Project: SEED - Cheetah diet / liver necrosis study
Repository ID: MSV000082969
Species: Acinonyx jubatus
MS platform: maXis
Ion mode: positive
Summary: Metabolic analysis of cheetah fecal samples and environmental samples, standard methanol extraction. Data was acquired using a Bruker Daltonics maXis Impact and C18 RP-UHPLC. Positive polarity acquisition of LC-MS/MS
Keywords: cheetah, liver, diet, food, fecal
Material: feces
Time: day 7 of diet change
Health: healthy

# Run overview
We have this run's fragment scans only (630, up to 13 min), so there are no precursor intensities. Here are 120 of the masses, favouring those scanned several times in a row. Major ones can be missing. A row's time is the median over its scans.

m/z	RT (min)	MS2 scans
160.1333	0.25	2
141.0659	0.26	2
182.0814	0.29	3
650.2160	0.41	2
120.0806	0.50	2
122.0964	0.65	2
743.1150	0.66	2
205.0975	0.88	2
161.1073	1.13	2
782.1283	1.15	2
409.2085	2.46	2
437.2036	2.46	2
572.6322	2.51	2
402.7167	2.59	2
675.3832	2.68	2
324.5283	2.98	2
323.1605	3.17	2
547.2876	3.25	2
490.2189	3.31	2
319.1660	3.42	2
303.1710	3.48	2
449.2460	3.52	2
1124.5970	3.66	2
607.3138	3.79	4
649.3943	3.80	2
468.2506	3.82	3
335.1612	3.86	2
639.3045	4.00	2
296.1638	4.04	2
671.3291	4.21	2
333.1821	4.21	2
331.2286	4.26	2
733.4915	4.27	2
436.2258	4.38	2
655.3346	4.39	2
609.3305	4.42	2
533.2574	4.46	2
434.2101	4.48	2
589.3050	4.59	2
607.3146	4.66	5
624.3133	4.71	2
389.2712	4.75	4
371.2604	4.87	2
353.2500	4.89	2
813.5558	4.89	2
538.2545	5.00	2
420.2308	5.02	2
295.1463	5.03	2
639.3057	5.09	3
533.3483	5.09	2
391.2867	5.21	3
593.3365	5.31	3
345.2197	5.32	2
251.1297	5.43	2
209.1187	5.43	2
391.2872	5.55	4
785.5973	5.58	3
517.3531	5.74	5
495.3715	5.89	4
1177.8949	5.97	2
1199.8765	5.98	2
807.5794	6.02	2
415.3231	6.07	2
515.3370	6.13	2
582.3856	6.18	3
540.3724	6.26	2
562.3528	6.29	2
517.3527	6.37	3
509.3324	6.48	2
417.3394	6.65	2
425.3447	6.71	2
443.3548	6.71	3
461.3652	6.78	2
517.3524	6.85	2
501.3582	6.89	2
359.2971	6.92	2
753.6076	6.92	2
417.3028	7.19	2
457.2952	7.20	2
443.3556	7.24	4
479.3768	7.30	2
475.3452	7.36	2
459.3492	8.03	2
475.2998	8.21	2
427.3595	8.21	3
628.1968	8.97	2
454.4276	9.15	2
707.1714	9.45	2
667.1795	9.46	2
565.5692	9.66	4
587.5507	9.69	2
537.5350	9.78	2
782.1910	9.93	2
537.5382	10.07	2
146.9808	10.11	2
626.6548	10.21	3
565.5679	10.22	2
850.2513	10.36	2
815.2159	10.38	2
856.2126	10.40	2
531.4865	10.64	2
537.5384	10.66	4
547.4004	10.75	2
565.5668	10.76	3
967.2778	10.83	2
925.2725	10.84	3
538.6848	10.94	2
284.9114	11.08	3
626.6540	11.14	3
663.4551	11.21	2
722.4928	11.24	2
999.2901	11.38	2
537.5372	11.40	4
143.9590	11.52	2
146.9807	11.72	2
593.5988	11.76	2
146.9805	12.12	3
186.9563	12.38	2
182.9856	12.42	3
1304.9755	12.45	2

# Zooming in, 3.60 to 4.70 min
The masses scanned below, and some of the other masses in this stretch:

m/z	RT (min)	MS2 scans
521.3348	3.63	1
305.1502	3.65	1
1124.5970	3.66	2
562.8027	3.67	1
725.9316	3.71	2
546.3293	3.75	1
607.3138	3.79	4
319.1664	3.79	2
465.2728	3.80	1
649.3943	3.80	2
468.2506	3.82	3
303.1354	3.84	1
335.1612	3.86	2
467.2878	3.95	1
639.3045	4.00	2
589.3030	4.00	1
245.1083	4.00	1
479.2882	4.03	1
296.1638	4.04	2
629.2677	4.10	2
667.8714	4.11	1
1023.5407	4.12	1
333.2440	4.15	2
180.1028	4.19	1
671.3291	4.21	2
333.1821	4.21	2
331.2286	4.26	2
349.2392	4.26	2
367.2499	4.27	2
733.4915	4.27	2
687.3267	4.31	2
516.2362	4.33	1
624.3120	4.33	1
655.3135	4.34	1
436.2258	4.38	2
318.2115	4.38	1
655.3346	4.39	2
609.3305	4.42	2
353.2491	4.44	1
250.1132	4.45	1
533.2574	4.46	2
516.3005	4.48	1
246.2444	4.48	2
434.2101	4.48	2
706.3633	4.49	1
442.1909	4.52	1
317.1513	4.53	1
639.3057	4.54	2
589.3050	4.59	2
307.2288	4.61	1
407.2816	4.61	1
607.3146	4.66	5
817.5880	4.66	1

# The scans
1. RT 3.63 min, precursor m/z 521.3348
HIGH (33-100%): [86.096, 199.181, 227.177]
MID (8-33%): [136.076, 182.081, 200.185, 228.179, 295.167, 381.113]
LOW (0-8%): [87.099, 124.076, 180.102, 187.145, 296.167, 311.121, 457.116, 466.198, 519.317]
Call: Likely formula C27H44N4O6 ([M+H]+, ion C27H45N4O6+). Estimated probability 0.97.
Fragment ions:
  m/z 295.167 C15H23N2O4+
  m/z 227.177 C12H23N2O2+
  m/z 199.181 C11H23N2O+
  m/z 187.145 C9H19N2O2+
  m/z 182.081 C9H12NO3+
  m/z 180.102 C10H14NO2+
  m/z 136.076 C8H10NO+
  m/z 124.076 C7H10NO+
  m/z 86.096 C5H12N+

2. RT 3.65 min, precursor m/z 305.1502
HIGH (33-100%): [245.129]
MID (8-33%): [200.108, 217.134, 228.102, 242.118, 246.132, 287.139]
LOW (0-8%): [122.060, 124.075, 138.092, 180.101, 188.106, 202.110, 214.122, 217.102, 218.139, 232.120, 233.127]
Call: Likely formula C16H20N2O4 ([M+H]+, ion C16H21N2O4+). Estimated probability 0.97. Class: Pyrrolines.
Structure candidates for C16H20N2O4 [M+H]+, most likely first:
  20% CCC1=C(C=C2NC(=O)C(CCC(=O)O)=C2C)NC(=O)C1C
  17% CCC1C(=O)NC(C=C2NC(=O)C(CCC(=O)O)=C2C)=C1C
  63% none of these
Fragment ions:
  m/z 287.139 C16H19N2O3+ (loss of H2O)
  m/z 245.129 C14H17N2O2+ (loss of C2H4O2)
  m/z 242.118 C15H16NO2+ (loss of CH5NO2)
  m/z 228.102 C14H14NO2+ (loss of C2H7NO2)
  m/z 217.134 C13H17N2O+ (loss of C3H4O3)
  m/z 200.108 C13H14NO+
  m/z 138.092 C8H12NO+

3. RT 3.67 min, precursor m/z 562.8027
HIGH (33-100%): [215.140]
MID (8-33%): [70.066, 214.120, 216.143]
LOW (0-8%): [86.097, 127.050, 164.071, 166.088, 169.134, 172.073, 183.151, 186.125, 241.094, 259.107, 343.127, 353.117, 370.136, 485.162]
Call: Low-mass fragments fit 127.050 C5H7N2O2+, 70.066 C4H8N+. Commonly read as 70.066 (proline immonium), though other structures fit.

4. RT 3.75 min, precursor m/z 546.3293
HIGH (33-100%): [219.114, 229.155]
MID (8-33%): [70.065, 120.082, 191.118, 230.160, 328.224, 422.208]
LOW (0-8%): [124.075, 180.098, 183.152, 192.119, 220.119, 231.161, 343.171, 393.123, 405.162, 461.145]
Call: Likely formula C28H43N5O6 ([M+H]+, ion C28H44N5O6+). Estimated probability 0.93. Class: Polypeptides.
Fragment ions:
  m/z 328.224 C16H30N3O4+
  m/z 229.155 C11H21N2O3+
  m/z 219.114 C12H15N2O2+
  m/z 191.118 C9H13N5+•
  m/z 120.082 C8H10N+
  m/z 70.065 C4H8N+

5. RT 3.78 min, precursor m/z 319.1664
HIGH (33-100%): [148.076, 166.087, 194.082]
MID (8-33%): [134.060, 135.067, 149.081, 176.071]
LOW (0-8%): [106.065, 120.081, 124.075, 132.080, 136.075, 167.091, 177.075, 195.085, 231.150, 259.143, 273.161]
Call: Likely formula C17H22N2O4 ([M+H]+, ion C17H23N2O4+). Estimated probability 0.88.
Fragment ions:
  m/z 194.082 C10H12NO3+
  m/z 176.071 C10H10NO2+
  m/z 166.087 C9H12NO2+
  m/z 148.076 C9H10NO+
  m/z 136.075 C8H10NO+
  m/z 134.060 C8H8NO+
  m/z 124.075 C7H10NO+
  m/z 106.065 C7H8N+

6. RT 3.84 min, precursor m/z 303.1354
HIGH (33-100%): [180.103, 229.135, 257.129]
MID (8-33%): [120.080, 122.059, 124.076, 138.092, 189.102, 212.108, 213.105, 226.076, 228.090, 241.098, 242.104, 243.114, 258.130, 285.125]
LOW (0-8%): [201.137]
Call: Likely formula C16H18N2O4 ([M+H]+, ion C16H19N2O4+). Estimated probability 0.96.
Fragment ions:
  m/z 285.125 C16H17N2O3+ (loss of H2O)
  m/z 257.129 C15H17N2O2+ (loss of CH2O2)
  m/z 243.114 C14H15N2O2+ (loss of C2H4O2)
  m/z 241.098 C14H13N2O2+ (loss of C2H6O2)
  m/z 229.135 C14H17N2O+ (loss of C2H2O3)
  m/z 228.090 C13H12N2O2+•
  m/z 226.076 C13H10N2O2+•
  m/z 212.108 C14H14NO+ (loss of C2H5NO3)
  m/z 180.103 C10H14NO2+
  m/z 138.092 C8H12NO+
  m/z 124.076 C7H10NO+

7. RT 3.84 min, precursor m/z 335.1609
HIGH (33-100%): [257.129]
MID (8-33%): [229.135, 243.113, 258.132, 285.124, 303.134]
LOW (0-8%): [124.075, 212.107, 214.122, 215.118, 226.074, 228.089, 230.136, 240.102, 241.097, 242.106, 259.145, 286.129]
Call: Likely formula C17H22N2O5 ([M+H]+, ion C17H23N2O5+). Estimated probability 0.95.
Fragment ions:
  m/z 303.134 C16H19N2O4+ (loss of CH4O)
  m/z 285.124 C16H17N2O3+
  m/z 257.129 C15H17N2O2+ (loss of C2H6O3)
  m/z 243.113 C14H15N2O2+ (loss of C3H8O3)
  m/z 229.135 C14H17N2O+
  m/z 215.118 C13H15N2O+

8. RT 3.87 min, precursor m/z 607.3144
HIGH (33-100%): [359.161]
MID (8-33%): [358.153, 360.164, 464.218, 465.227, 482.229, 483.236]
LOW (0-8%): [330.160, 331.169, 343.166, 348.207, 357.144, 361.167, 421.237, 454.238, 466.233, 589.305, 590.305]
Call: Likely formula C33H42N4O7 ([M+H]+, ion C33H43N4O7+). Estimated probability 0.93.
Fragment ions:
  m/z 589.305 C33H41N4O6+ (loss of H2O)
  m/z 482.229 C26H32N3O6+
  m/z 466.233 C26H32N3O5+
  m/z 465.227 C26H31N3O5+•
  m/z 464.218 C26H30N3O5+
  m/z 359.161 C19H23N2O5+
  m/z 358.153 C19H22N2O5+•
  m/z 343.166 C19H23N2O4+

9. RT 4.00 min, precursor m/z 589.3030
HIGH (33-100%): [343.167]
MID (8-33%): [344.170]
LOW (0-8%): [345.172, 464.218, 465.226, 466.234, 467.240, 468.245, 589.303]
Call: Tentatively C=CC1=C(C)C(CC2=NC(=Cc3[nH]c(CC4NC(=O)C(C)=C4CC)c(C)c3CCC(=O)O)C(CCC(=O)O)=C2C)NC1=O (C33H40N4O6, [M+H]+). Estimated probability 0.55.
Structure candidates for C33H40N4O6 [M+H]+, most likely first:
  55% C=CC1=C(C)C(CC2=NC(=Cc3[nH]c(CC4NC(=O)C(C)=C4CC)c(C)c3CCC(=O)O)C(CCC(=O)O)=C2C)NC1=O
  45% none of these
Fragment ions:
  m/z 589.303 C33H41N4O6+ (precursor)
  m/z 466.234 C26H32N3O5+
  m/z 343.167 C19H23N2O4+

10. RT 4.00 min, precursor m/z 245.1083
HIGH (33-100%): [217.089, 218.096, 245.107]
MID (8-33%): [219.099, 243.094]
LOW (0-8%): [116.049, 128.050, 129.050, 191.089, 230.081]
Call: Likely formula C17H12N2 ([M+H]+, ion C17H13N2+). Estimated probability 0.99.
Fragment ions:
  m/z 245.107 C17H13N2+ (precursor)
  m/z 218.096 C16H12N+ (loss of HCN)
  m/z 217.089 C16H11N+•
  m/z 128.050 C9H6N+

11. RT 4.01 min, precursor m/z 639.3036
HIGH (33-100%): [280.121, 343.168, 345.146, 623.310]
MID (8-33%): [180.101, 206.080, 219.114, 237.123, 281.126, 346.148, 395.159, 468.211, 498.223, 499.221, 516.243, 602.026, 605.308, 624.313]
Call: Likely formula C33H42N4O9 ([M+H]+, ion C33H43N4O9+). Estimated probability 0.72. Class: Tetrapyrroles and derivatives. A better scan would help confirm this.
Fragment ions:
  m/z 516.243 C31H34NO6+
  m/z 499.221 C25H31N4O7+
  m/z 468.211 C22H32N2O9+•
  m/z 395.159 C17H23N4O7+
  m/z 345.146 C18H21N2O5+
  m/z 343.168 C19H23N2O4+
  m/z 280.121 C14H18NO5+
  m/z 237.123 C12H17N2O3+
  m/z 219.114 C12H15N2O2+
  m/z 180.101 C8H12N4O+•

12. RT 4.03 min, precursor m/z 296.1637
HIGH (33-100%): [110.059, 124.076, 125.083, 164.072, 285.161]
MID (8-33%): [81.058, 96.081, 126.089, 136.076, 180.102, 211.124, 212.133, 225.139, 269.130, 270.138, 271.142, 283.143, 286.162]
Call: Low-mass fragments fit 96.081 C6H10N+.

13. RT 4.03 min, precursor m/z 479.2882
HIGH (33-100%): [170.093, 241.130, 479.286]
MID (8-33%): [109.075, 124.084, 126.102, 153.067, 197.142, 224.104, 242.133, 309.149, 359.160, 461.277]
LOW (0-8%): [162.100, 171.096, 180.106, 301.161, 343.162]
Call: Tentative composition C24H39N4O6+. Estimated probability 0.67.
Fragment ions:
  m/z 479.286 C24H39N4O6+ (precursor)
  m/z 461.277 C24H37N4O5+ (loss of H2O)
  m/z 343.162 C14H23N4O6+
  m/z 301.161 C22H21O+
  m/z 241.130 C10H17N4O3+
  m/z 224.104 C10H14N3O3+
  m/z 170.093 C7H12N3O2+
  m/z 153.067 C7H9N2O2+

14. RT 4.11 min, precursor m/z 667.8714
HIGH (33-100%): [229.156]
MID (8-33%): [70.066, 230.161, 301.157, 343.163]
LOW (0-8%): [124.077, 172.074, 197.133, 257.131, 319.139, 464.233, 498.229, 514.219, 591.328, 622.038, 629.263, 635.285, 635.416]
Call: Low-mass fragments fit 124.077 C7H10NO+, 70.066 C4H8N+.

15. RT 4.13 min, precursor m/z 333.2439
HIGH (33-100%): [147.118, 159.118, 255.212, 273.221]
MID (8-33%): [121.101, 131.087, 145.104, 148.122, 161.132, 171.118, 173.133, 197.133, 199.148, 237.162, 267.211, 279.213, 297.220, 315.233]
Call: Composition C21H33O3+; not identified further. Estimated probability 1.00. Class: Steroids and steroid derivatives.
Structure candidates for C21H32O3 [M+H]+, most likely first:
  24% 17alpha-hydroxypregnenolone, CC(=O)C1(O)CCC2C3CC=C4CC(O)CCC4(C)C3CCC21C
  8% CC(=O)C12OC1CC1C3CCC4CC(O)CCC4(C)C3CCC12C
  7% Epiandrosterone acetate, CC(=O)OC1CCC2(C)C(CCC3C4CCC(=O)C4(C)CCC32)C1
  5% Dihydrotestosterone acetate, CC(=O)OC1CCC2C3CCC4CC(=O)CCC4(C)C3CCC12C
  5% CC(=O)OC1CCC2C3CCC4CC(=O)CCC4C3(C)CCC12C
  51% none of these
Fragment ions:
  m/z 315.233 C21H31O2+ (loss of H2O)
  m/z 279.213 C21H27+ (loss of 3 H2O)
  m/z 267.211 C20H27+
  m/z 255.212 C19H27+ (loss of C2H6O3)
  m/z 173.133 C13H17+
  m/z 171.118 C13H15+
  m/z 161.132 C12H17+
  m/z 159.118 C12H15+
  m/z 147.118 C11H15+
  m/z 121.101 C9H13+

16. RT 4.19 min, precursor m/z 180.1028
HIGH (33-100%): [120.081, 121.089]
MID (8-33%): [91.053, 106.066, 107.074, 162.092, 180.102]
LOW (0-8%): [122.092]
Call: Likely formula C10H13NO2 ([M+H]+, ion C10H14NO2+). Estimated probability 0.81. Class: Pyridines and derivatives.
Fragment ions:
  m/z 180.102 C10H14NO2+ (precursor)
  m/z 162.092 C10H12NO+ (loss of H2O)
  m/z 121.089 C8H11N+•
  m/z 120.081 C8H10N+ (loss of C2H4O2)
  m/z 107.074 C7H9N+•
  m/z 106.066 C7H8N+ (loss of C3H6O2)

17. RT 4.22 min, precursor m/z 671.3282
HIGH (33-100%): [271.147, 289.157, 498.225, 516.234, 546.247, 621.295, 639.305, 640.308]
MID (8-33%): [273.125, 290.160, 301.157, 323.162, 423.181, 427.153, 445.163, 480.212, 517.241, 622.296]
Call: Level 4: C36H40F2N8O3 | [M+H]+.
Fragment ions:
  m/z 639.305 C35H37F2N8O2+ (loss of CH4O)
  m/z 621.295 C35H35F2N8O+
  m/z 271.147 C13H20FN2O3+

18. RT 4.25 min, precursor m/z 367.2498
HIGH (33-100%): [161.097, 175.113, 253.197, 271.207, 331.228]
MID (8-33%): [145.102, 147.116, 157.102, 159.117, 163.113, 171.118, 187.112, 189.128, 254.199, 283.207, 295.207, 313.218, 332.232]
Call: Tentatively Cortolone, CC12CCC(O)CC1CCC1C2C(=O)CC2(C)C1CCC2(O)C(O)CO (C21H34O5, [M+H]+). Estimated probability 0.56. Class: Steroids and steroid derivatives.
Structure candidates for C21H34O5 [M+H]+, most likely first:
  56% Cortolone, CC12CCC(O)CC1CCC1C2C(=O)CC2(C)C1CCC2(O)C(O)CO
  44% none of these
Fragment ions:
  m/z 331.228 C21H31O3+ (loss of 2 H2O)
  m/z 313.218 C21H29O2+ (loss of 3 H2O)
  m/z 295.207 C21H27O+
  m/z 283.207 C20H27O+
  m/z 271.207 C19H27O+
  m/z 253.197 C19H25+
  m/z 189.128 C13H17O+
  m/z 187.112 C13H15O+
  m/z 175.113 C12H15O+
  m/z 171.118 C13H15+
  m/z 163.113 C11H15O+
  m/z 161.097 C11H13O+
  m/z 159.117 C12H15+
  m/z 157.102 C12H13+
  m/z 145.102 C11H13+

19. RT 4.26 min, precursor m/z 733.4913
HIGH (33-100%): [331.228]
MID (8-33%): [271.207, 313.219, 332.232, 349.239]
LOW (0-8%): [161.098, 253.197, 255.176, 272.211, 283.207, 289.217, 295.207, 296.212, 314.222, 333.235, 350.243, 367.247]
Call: Comes out with scan 18, and together they fit one molecule, C21H34O5, as [M+H]+ there and [2M+H]+ here. That would make the ion C42H69O10+.
Fragment ions:
  m/z 349.239 C21H33O4+
  m/z 331.228 C21H31O3+
  m/z 313.219 C21H29O2+
  m/z 295.207 C21H27O+
  m/z 283.207 C20H27O+
  m/z 271.207 C19H27O+
  m/z 253.197 C19H25+

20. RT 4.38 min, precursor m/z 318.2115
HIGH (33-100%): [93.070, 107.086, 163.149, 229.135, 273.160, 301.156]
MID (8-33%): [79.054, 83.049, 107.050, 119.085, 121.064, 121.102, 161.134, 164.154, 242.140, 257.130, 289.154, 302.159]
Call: Low-mass fragments fit 107.086 C8H11+, 107.050 C7H7O+, 93.070 C7H9+, 79.054 C6H7+.

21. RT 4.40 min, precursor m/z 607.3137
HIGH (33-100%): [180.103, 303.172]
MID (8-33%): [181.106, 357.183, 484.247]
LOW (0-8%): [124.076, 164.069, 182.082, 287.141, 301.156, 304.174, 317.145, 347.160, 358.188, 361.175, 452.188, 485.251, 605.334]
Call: Likely formula C33H42N4O7 ([M+H]+, ion C33H43N4O7+). Estimated probability 0.88. Class: Tetrapyrroles and derivatives.
Fragment ions:
  m/z 484.247 C26H34N3O6+
  m/z 357.183 C20H25N2O4+
  m/z 303.172 C17H23N2O3+
  m/z 301.156 C17H21N2O3+
  m/z 182.082 C9H12NO3+
  m/z 180.103 C10H14NO2+
  m/z 124.076 C7H10NO+

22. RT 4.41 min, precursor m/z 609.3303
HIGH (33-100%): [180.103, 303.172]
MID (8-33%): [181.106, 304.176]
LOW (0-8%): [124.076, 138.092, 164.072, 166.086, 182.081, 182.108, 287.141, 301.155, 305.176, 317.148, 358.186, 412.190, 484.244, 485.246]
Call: Likely formula C33H44N4O7 ([M+H]+, ion C33H45N4O7+). Estimated probability 0.87.
Fragment ions:
  m/z 484.244 C26H34N3O6+
  m/z 317.148 C12H21N4O6+
  m/z 303.172 C17H23N2O3+
  m/z 182.081 C9H12NO3+
  m/z 180.103 C10H14NO2+
  m/z 124.076 C7H10NO+

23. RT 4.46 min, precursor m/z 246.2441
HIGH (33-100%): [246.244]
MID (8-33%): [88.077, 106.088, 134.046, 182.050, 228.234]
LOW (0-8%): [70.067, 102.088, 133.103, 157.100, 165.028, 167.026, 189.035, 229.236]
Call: Composition C14H32NO2+; not identified further. A better scan would help confirm this.

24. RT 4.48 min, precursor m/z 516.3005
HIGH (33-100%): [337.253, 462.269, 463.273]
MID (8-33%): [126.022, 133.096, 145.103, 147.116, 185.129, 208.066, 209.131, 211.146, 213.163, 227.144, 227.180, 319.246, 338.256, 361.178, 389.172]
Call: Tentative: Taurocholic acid (C26H45NO7S, [M+H]+), CC(CCC(=O)NCCS(=O)(=O)O)C1CCC2C3C(O)CC4CC(O)CCC4(C)C3CC(O)C12C, or a close isomer. The isomer taurohyocholic acid (CC(CCC(=O)NCCS(=O)(=O)O)C1CCC2C3C(O)C(O)C4CC(O)CCC4(C)C3CCC12C) fits about as well.
Fragment ions:
  m/z 462.269 C26H40NO4S+ (loss of 3 H2O)
  m/z 337.253 C24H33O+
  m/z 319.246 C21H35S+
  m/z 227.180 C17H23+
  m/z 227.144 C16H19O+
  m/z 208.066 C7H14NO4S+
  m/z 126.022 C2H8NO3S+

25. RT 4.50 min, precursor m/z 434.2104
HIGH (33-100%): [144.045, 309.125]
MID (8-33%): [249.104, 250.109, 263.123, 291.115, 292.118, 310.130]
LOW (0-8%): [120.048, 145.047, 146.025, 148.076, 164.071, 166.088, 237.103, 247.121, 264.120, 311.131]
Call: Likely formula C25H27N3O4 ([M+H]+, ion C25H28N3O4+). A better scan would help confirm this. Estimated probability 0.74.
Fragment ions:
  m/z 309.125 C18H17N2O3+
  m/z 291.115 C18H15N2O2+
  m/z 250.109 C13H16NO4+
  m/z 249.104 C16H13N2O+
  m/z 166.088 C9H12NO2+
  m/z 164.071 C9H10NO2+
  m/z 148.076 C9H10NO+
  m/z 144.045 C9H6NO+

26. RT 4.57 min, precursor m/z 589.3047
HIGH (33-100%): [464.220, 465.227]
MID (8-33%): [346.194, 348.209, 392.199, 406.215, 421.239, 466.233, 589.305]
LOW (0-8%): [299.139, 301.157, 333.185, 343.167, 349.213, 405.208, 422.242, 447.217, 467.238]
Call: Likely formula C33H40N4O6 ([M+H]+, ion C33H41N4O6+). Estimated probability 0.87. Class: Tetrapyrroles and derivatives.
Structure candidates for C33H40N4O6 [M+H]+, most likely first:
  13% CC=C1C(=CC2=NC(=Cc3[nH]c(CC4NC(=O)C(CC)=C4C)c(C)c3CCC(=O)O)C(CCC(=O)O)=C2C)NC(=O)C1C (in silico)
  87% none of these
Fragment ions:
  m/z 589.305 C33H41N4O6+ (precursor)
  m/z 464.220 C26H30N3O5+
  m/z 406.215 C24H28N3O3+
  m/z 405.208 C26H29O4+
  m/z 392.199 C23H26N3O3+
  m/z 348.209 C22H26N3O+
  m/z 346.194 C22H24N3O+
  m/z 343.167 C19H23N2O4+
  m/z 301.157 C17H21N2O3+
  m/z 299.139 C17H19N2O3+

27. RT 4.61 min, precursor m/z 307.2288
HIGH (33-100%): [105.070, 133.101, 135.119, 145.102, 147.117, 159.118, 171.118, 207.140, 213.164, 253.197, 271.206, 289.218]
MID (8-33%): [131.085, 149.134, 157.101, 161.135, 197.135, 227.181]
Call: Composition C19H31O3+; not identified further. Estimated probability 1.00. Class: Steroids and steroid derivatives.
Structure candidates for C19H30O3 [M+H]+, most likely first:
  15% 3,17-Dihydroxyandrostan-11-one #, CC12CC(=O)C3C(CCC4CC(O)CCC43C)C1CCC2O
  85% none of these
Fragment ions:
  m/z 289.218 C19H29O2+ (loss of H2O)
  m/z 271.206 C19H27O+ (loss of 2 H2O)
  m/z 253.197 C19H25+ (loss of 3 H2O)
  m/z 227.181 C17H23+
  m/z 213.164 C16H21+
  m/z 159.118 C12H15+
  m/z 157.101 C12H13+
  m/z 149.134 C11H17+
  m/z 147.117 C11H15+
  m/z 145.102 C11H13+
  m/z 133.101 C10H13+
  m/z 131.085 C10H11+
  m/z 105.070 C8H9+

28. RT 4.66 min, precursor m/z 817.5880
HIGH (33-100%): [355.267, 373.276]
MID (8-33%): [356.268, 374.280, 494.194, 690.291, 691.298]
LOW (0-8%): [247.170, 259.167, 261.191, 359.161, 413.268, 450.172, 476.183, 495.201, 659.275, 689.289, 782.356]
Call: Composition C48H81O10+; not identified further. A better scan would help confirm this. Estimated probability 0.98.
Fragment ions:
  m/z 373.276 C24H37O3+
  m/z 247.170 C16H23O2+

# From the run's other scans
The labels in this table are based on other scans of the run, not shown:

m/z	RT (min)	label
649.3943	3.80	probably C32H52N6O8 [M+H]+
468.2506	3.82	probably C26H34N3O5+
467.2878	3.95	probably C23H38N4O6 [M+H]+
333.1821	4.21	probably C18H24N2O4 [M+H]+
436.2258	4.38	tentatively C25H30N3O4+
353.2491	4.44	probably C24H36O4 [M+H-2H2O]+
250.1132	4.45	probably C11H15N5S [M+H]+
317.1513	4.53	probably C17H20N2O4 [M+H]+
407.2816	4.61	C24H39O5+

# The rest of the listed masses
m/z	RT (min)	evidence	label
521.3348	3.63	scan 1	probably C27H44N4O6 [M+H]+
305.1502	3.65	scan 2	probably C16H20N2O4 [M+H]+
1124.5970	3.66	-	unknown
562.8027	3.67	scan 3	unknown
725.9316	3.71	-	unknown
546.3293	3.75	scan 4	probably C28H43N5O6 [M+H]+
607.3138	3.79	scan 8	probably C33H42N4O7 [M+H]+
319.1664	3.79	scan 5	probably C17H22N2O4 [M+H]+
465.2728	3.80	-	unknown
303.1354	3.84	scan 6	probably C16H18N2O4 [M+H]+
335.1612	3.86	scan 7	probably C17H22N2O5 [M+H]+
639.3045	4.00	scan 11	probably C33H42N4O9 [M+H]+
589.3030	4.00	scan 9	tentatively C=CC1=C(C)C(CC2=NC(=Cc3[nH]c(CC4NC(=O)C(C)=C4CC)c(C)c3CCC(=O)O)C(CCC(=O)O)=C2C)NC1=O, C33H40N4O6 [M+H]+
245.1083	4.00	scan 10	probably C17H12N2 [M+H]+
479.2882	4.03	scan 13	tentatively C24H39N4O6+
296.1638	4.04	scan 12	unknown
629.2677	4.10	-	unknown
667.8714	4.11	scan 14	unknown
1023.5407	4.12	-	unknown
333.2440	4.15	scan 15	C21H33O3+
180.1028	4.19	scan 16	probably C10H13NO2 [M+H]+
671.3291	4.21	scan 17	probably C36H40F2N8O3 [M+H]+
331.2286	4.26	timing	probably [M+H-2H2O]+ of the molecule that gives 367.2499 (tentatively Cortolone)
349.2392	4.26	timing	probably [M+H-H2O]+ of the molecule that gives 367.2499 (tentatively Cortolone)
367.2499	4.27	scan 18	tentatively Cortolone, C21H34O5 [M+H]+
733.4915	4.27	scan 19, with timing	probably [2M+H]+ of the molecule that gives 367.2499 (tentatively Cortolone)
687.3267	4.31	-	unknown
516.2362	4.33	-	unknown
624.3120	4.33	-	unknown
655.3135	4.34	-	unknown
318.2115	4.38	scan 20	unknown
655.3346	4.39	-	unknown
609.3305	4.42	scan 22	probably C33H44N4O7 [M+H]+
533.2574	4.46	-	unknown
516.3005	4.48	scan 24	tentatively Taurocholic acid or an isomer, C26H45NO7S [M+H]+
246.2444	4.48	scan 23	probably C14H32NO2+
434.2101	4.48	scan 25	probably C25H27N3O4 [M+H]+
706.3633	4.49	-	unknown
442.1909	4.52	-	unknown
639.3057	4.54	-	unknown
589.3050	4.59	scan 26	probably C33H40N4O6 [M+H]+
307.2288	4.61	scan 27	C19H31O3+
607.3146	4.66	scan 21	probably C33H42N4O7 [M+H]+
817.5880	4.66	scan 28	probably C48H81O10+

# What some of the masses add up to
- At 4.27 min, 4 masses probably come from one molecule, tentatively Cortolone (C21H34O5): 367.2499 [M+H]+, 349.2392 [M+H-H2O]+, 331.2286 [M+H-2H2O]+ and 733.4915 [2M+H]+.